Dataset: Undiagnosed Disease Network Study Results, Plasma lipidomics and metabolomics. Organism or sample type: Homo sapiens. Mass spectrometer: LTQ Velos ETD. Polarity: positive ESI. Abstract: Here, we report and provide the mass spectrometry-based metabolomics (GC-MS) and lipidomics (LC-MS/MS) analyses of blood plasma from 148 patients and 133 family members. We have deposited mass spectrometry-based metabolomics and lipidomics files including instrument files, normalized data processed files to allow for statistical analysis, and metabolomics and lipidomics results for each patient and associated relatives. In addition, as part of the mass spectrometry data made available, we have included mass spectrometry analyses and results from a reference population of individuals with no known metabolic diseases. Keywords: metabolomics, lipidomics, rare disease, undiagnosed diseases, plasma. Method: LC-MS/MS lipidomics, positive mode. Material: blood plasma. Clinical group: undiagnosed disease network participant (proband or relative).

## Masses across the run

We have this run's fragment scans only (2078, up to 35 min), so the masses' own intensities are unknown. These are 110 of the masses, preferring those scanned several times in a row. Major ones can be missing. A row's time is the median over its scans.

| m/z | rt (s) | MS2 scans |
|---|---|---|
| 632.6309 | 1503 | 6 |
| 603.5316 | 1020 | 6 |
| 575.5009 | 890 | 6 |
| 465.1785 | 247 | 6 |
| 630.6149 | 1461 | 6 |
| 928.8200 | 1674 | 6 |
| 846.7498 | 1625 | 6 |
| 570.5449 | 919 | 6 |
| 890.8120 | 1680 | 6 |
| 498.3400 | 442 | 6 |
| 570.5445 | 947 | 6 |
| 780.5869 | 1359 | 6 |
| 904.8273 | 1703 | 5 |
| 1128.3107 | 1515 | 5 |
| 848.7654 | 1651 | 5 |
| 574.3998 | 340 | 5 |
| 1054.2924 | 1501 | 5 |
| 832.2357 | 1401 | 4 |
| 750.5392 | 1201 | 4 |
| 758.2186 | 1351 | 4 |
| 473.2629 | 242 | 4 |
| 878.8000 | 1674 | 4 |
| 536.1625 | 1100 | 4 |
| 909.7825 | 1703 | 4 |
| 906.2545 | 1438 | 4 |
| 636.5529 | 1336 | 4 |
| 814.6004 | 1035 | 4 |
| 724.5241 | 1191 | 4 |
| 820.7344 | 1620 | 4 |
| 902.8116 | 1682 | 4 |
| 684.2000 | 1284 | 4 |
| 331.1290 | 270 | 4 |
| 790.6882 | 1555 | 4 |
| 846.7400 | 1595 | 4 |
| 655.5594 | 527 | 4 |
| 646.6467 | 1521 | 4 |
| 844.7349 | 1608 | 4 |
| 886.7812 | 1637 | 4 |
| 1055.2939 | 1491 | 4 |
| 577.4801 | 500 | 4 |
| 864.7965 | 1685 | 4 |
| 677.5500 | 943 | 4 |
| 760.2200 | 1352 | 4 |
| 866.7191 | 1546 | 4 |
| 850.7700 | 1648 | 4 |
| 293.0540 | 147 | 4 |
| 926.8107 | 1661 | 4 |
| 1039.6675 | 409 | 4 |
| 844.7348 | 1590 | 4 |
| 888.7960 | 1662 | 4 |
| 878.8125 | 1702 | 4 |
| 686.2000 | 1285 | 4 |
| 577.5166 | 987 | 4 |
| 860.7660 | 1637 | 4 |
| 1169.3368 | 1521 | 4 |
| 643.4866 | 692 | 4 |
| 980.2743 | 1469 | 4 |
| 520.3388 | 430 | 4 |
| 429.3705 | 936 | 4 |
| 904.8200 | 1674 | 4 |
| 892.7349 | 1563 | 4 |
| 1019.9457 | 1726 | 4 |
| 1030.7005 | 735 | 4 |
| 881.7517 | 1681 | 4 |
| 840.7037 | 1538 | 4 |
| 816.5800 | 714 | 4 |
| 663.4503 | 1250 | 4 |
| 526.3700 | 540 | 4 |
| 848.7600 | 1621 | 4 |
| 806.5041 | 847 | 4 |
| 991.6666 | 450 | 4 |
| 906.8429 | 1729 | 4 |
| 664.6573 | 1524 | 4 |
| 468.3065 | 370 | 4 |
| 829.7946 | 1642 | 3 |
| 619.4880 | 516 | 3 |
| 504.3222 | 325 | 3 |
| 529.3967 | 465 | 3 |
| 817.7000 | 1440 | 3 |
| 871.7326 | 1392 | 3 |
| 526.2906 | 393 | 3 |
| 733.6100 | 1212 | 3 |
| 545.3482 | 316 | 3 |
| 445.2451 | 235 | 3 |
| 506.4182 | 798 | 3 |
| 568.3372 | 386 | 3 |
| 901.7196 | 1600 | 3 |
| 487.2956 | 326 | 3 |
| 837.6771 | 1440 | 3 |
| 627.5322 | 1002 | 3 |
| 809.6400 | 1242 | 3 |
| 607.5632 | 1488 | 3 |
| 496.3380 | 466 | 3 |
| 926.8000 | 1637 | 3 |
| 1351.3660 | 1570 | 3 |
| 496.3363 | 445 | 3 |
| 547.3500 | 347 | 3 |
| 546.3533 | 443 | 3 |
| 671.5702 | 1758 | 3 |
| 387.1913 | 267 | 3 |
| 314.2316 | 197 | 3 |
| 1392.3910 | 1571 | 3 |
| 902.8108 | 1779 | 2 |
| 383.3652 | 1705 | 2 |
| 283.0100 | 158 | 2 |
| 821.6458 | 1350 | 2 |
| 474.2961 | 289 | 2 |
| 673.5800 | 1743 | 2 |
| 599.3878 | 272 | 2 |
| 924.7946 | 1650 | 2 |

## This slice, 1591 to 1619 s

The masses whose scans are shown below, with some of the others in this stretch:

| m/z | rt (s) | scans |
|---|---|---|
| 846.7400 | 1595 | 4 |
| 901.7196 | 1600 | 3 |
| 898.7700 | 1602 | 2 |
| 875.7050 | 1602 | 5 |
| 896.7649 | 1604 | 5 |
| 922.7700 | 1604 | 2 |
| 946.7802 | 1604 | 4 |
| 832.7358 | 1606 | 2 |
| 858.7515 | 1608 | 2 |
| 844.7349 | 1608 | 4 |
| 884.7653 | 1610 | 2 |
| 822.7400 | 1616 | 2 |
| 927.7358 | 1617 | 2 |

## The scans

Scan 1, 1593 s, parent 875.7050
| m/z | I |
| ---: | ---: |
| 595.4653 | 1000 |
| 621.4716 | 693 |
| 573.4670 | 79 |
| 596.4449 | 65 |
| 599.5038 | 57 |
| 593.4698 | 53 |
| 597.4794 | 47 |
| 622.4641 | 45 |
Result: Tentative composition C55H96NaO6+. The call may need more than this one scan.

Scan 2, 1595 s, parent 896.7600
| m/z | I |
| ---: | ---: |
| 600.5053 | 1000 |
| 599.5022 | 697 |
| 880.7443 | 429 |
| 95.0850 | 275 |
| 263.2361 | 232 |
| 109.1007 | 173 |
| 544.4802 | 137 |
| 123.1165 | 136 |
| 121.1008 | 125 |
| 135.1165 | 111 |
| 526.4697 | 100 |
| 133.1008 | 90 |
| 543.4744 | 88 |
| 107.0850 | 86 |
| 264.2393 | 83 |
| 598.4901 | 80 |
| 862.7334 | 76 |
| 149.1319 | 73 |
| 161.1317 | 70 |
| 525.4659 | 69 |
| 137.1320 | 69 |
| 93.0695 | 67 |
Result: Tentative composition C57H102NO6+.
Peak assignments: 599.5022 C39H67O4+; 543.4744 C36H63O3+; 525.4659 C36H61O2+; 263.2361 C18H31O+; 161.1317 C12H17+; 149.1319 C11H17+; 137.1320 C10H17+; 135.1165 C10H15+; 133.1008 C10H13+; 123.1165 C9H15+; 121.1008 C9H13+; 109.1007 C8H13+; 107.0850 C8H11+; 95.0850 C7H11+; 93.0695 C7H9+

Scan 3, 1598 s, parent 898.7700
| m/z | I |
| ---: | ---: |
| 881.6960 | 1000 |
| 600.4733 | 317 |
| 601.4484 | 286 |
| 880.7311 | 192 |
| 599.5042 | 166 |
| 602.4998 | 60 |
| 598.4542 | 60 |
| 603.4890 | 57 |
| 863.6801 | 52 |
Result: Tentative composition C57H102NO6+. The selected precursor is its M+2 isotope peak.

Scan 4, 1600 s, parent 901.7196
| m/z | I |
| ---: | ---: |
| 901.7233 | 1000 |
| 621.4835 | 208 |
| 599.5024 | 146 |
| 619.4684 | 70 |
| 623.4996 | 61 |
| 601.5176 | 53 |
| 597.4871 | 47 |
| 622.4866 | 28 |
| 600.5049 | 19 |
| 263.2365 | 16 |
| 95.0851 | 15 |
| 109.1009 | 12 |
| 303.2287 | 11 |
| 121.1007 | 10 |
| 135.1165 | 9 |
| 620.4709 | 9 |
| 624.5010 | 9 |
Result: C57H98NaO6+; most likely C57H98O6 as [M+Na]+. No structure assigned. Class: Glycerolipids.
Peak assignments: 901.7233 C57H98NaO6+ (precursor); 599.5024 C39H67O4+; 597.4871 C39H65O4+; 303.2287 C18H32NaO2+; 263.2365 C18H31O+; 135.1165 C10H15+; 121.1007 C9H13+; 109.1009 C8H13+; 95.0851 C7H11+

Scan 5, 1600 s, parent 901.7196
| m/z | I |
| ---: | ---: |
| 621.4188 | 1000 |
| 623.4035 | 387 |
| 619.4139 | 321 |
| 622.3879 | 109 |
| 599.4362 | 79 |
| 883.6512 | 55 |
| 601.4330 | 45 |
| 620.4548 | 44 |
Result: Ion formula C57H98NaO6+; adduct and structure open. This scan alone may not settle the call.

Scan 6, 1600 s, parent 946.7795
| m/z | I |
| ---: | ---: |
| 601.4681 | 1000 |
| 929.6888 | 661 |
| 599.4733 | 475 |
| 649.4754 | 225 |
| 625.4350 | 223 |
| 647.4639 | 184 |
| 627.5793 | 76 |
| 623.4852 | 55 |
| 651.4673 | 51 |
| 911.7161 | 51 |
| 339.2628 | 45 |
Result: Tentative composition C61H104NO6+.

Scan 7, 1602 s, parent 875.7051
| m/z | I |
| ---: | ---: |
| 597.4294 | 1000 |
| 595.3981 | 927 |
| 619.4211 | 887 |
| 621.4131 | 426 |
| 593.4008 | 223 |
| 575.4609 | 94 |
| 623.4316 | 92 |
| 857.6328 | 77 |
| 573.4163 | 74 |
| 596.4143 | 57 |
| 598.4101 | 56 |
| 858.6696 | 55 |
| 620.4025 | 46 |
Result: Ion formula C55H96NaO6+; adduct and structure open. This scan alone may not settle the call.

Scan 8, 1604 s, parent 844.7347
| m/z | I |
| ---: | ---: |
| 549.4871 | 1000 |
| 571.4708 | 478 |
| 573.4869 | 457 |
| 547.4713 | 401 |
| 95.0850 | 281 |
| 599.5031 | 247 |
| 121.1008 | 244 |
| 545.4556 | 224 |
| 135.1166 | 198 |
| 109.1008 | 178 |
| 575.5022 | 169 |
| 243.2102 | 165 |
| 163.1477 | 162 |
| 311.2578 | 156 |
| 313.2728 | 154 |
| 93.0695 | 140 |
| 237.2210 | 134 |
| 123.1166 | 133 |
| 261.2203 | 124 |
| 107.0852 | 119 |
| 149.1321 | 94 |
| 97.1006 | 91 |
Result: Lipid: TG 50:4 (C53H94O6, [M+NH4]+). Sum composition; the individual chains are not resolved.
Peak assignments: 599.5031 C39H67O4+; 575.5022 C37H67O4+; 573.4869 C37H65O4+; 571.4708 C37H63O4+; 549.4871 C35H65O4+; 547.4713 C35H63O4+; 545.4556 C35H61O4+; 313.2728 C19H37O3+; 311.2578 C19H35O3+; 261.2203 C18H29O+; 243.2102 C18H27+; 237.2210 C16H29O+; 163.1477 C12H19+; 149.1321 C11H17+; 135.1166 C10H15+; 123.1166 C9H15+; 121.1008 C9H13+; 109.1008 C8H13+; 107.0852 C8H11+; 97.1006 C7H13+; 95.0850 C7H11+; 93.0695 C7H9+

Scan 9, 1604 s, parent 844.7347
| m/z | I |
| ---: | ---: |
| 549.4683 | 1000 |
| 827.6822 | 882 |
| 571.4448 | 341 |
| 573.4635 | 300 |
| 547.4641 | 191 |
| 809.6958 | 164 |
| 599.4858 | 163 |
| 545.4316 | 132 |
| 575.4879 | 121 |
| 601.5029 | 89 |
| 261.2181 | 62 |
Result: Ion formula C53H98NO6+; adduct and structure open. This scan alone may not settle the call. Much of the strong signal is not assigned to this ion.

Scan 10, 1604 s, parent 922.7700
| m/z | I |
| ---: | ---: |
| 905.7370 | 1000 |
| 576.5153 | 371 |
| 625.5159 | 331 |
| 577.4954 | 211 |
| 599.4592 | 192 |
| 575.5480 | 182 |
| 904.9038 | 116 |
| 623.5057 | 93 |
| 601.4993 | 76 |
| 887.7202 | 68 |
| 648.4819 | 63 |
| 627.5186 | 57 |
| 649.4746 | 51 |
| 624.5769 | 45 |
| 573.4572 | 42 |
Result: Ion formula C59H102NO6+; adduct and structure open. The selected precursor is its M+2 isotope peak.

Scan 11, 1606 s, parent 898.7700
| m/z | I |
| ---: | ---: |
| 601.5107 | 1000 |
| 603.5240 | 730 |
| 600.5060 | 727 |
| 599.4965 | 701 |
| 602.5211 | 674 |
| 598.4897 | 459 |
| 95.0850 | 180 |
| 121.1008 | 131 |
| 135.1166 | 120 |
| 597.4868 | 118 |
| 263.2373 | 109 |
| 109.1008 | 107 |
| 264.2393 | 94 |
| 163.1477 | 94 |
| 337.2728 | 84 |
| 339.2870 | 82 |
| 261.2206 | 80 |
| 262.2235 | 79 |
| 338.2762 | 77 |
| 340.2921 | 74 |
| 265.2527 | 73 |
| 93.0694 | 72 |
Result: Ion formula C57H102NO6+; adduct and structure open. The selected precursor is its M+2 isotope peak.

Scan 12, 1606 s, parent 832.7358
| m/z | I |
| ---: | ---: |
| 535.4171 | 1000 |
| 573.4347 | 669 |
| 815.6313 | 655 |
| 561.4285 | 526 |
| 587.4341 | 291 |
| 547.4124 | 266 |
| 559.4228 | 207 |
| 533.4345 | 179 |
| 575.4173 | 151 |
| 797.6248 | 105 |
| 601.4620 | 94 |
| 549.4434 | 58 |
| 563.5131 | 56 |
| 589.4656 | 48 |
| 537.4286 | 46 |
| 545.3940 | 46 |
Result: Tentative composition C52H98NO6+. Much of the strong signal is not assigned to this ion.

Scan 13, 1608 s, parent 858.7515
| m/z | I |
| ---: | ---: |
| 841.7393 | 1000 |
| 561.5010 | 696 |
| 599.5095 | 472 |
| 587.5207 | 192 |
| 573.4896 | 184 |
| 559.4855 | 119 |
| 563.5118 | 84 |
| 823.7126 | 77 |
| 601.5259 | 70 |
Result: Ion formula C54H100NO6+; adduct and structure open.

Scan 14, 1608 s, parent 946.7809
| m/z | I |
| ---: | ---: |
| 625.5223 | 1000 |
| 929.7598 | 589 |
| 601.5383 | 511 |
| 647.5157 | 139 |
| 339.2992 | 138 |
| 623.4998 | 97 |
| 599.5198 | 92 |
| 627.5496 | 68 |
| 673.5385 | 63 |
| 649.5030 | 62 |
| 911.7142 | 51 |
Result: Ion formula C61H104NO6+; adduct and structure open. This scan alone may not settle the call.
Peak assignments: 929.7598 C61H101O6+; 673.5385 C42H73O6+; 627.5496 C45H71O+; 625.5223 C44H67NO+•; 623.4998 C41H67O4+; 601.5383 C36H73O6+

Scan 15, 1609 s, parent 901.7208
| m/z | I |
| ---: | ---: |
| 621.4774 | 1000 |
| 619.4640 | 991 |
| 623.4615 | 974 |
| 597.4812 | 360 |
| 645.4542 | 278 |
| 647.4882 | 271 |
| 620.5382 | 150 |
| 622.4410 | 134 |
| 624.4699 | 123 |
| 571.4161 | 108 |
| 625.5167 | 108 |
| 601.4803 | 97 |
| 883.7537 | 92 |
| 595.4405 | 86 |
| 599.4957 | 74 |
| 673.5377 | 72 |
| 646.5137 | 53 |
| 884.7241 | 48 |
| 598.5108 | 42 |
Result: Tentative composition C57H98NaO6+. This scan alone may not settle the call.

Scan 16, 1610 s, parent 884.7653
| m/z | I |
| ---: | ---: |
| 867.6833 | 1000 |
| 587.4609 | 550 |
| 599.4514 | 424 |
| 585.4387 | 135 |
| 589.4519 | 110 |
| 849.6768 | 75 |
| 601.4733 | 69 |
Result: Tentative composition C56H102NO6+. This scan alone may not settle the call. Much of the strong signal is not assigned to this ion.

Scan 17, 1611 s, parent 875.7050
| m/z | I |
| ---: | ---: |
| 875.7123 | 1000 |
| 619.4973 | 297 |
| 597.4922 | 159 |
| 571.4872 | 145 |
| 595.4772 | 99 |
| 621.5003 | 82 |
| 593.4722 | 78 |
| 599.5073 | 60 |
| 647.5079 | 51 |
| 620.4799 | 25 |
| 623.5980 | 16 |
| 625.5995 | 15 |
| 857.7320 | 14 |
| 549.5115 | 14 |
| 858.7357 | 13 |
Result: Ion formula C55H96NaO6+; adduct and structure open. This scan alone may not settle the call.

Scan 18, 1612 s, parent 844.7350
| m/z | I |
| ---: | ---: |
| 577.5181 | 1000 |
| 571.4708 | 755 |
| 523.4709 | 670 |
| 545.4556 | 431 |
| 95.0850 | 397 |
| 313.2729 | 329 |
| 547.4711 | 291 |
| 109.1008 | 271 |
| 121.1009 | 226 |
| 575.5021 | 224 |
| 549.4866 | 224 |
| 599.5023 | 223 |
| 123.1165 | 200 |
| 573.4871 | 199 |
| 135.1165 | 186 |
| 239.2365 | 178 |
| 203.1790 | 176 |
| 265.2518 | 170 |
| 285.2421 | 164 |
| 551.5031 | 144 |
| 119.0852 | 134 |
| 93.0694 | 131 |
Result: triacylglycerol; TG 50:4; C53H94O6; [M+NH4]+.
Peak assignments: 599.5023 C39H67O4+; 577.5181 C37H69O4+; 575.5021 C37H67O4+; 573.4871 C37H65O4+; 571.4708 C37H63O4+; 551.5031 C35H67O4+; 549.4866 C35H65O4+; 547.4711 C35H63O4+; 545.4556 C35H61O4+; 523.4709 C33H63O4+; 313.2729 C19H37O3+; 285.2421 C17H33O3+; 265.2518 C18H33O+; 239.2365 C16H31O+; 203.1790 C15H23+; 135.1165 C10H15+; 123.1165 C9H15+; 121.1009 C9H13+; 119.0852 C9H11+; 109.1008 C8H13+; 95.0850 C7H11+; 93.0694 C7H9+

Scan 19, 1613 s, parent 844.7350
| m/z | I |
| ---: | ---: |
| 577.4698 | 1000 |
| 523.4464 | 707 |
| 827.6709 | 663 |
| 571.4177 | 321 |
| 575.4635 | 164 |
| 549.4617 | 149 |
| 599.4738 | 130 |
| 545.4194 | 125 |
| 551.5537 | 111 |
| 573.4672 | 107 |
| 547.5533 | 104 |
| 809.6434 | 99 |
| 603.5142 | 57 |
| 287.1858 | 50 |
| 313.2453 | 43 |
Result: Tentative composition C53H98NO6+. Much of the strong signal is not assigned to this ion.

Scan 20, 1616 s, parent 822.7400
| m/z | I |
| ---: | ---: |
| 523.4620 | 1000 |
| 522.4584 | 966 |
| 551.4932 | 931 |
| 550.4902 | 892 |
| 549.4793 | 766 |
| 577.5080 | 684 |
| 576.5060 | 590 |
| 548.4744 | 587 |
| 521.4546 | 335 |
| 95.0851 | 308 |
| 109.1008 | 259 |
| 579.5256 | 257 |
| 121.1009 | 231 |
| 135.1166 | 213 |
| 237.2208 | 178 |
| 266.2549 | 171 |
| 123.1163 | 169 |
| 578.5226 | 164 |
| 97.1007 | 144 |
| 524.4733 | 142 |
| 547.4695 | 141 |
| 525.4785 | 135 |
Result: Tentative composition C51H98NO6+. The selected precursor is its M+2 isotope peak.

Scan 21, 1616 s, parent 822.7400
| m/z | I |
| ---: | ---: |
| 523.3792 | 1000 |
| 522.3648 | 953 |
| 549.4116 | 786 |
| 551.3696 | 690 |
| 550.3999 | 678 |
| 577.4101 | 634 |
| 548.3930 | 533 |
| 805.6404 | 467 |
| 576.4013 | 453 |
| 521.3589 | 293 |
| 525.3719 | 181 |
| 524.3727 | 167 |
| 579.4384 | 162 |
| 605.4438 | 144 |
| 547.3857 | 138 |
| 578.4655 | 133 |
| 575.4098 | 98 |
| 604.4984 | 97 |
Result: Tentative composition C51H98NO6+. The selected precursor is its M+2 isotope peak.

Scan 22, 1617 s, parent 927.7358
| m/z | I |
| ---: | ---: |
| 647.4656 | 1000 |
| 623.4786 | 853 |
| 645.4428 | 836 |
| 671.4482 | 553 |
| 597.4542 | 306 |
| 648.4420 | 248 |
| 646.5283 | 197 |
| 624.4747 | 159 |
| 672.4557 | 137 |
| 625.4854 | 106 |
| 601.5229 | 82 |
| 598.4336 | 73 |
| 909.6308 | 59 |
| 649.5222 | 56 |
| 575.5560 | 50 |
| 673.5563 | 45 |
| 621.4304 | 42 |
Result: C59H100NaO6+; most likely C59H100O6 as [M+Na]+. No structure assigned. This scan alone may not settle the call.
Peak assignments: 673.5563 C46H73O3+; 624.4747 C40H64O5+•; 623.4786 C42H64NaO2+; 575.5560 C42H71+

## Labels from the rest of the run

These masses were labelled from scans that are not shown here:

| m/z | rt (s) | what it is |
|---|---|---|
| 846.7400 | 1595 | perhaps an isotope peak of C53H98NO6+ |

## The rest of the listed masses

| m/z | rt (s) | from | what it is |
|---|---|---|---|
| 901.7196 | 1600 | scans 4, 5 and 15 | probably C57H98O6 [M+Na]+ |
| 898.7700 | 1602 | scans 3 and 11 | perhaps an isotope peak of C57H102NO6+ |
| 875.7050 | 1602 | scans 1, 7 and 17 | tentatively C55H96NaO6+ |
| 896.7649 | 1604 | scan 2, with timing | probably [M+NH4]+ of the molecule that gives 901.7196 (C57H98O6) |
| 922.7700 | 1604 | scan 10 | perhaps an isotope peak of C59H102NO6+ |
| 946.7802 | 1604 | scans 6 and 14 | tentatively C61H104NO6+ |
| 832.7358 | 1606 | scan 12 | tentatively C52H98NO6+ (the spectrum may be mixed) |
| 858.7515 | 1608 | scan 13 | probably C54H100NO6+ |
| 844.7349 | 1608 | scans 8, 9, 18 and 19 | TG 50:4, C53H94O6 [M+NH4]+ |
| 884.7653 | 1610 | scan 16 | tentatively C56H102NO6+ (the spectrum may be mixed) |
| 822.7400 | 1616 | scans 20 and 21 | perhaps an isotope peak of C51H98NO6+ |
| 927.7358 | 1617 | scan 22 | probably C59H100O6 [M+Na]+ |

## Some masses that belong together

- At 1600 s, 2 masses probably come from one molecule, C57H98O6: 901.7196 [M+Na]+ and 896.7649 [M+NH4]+.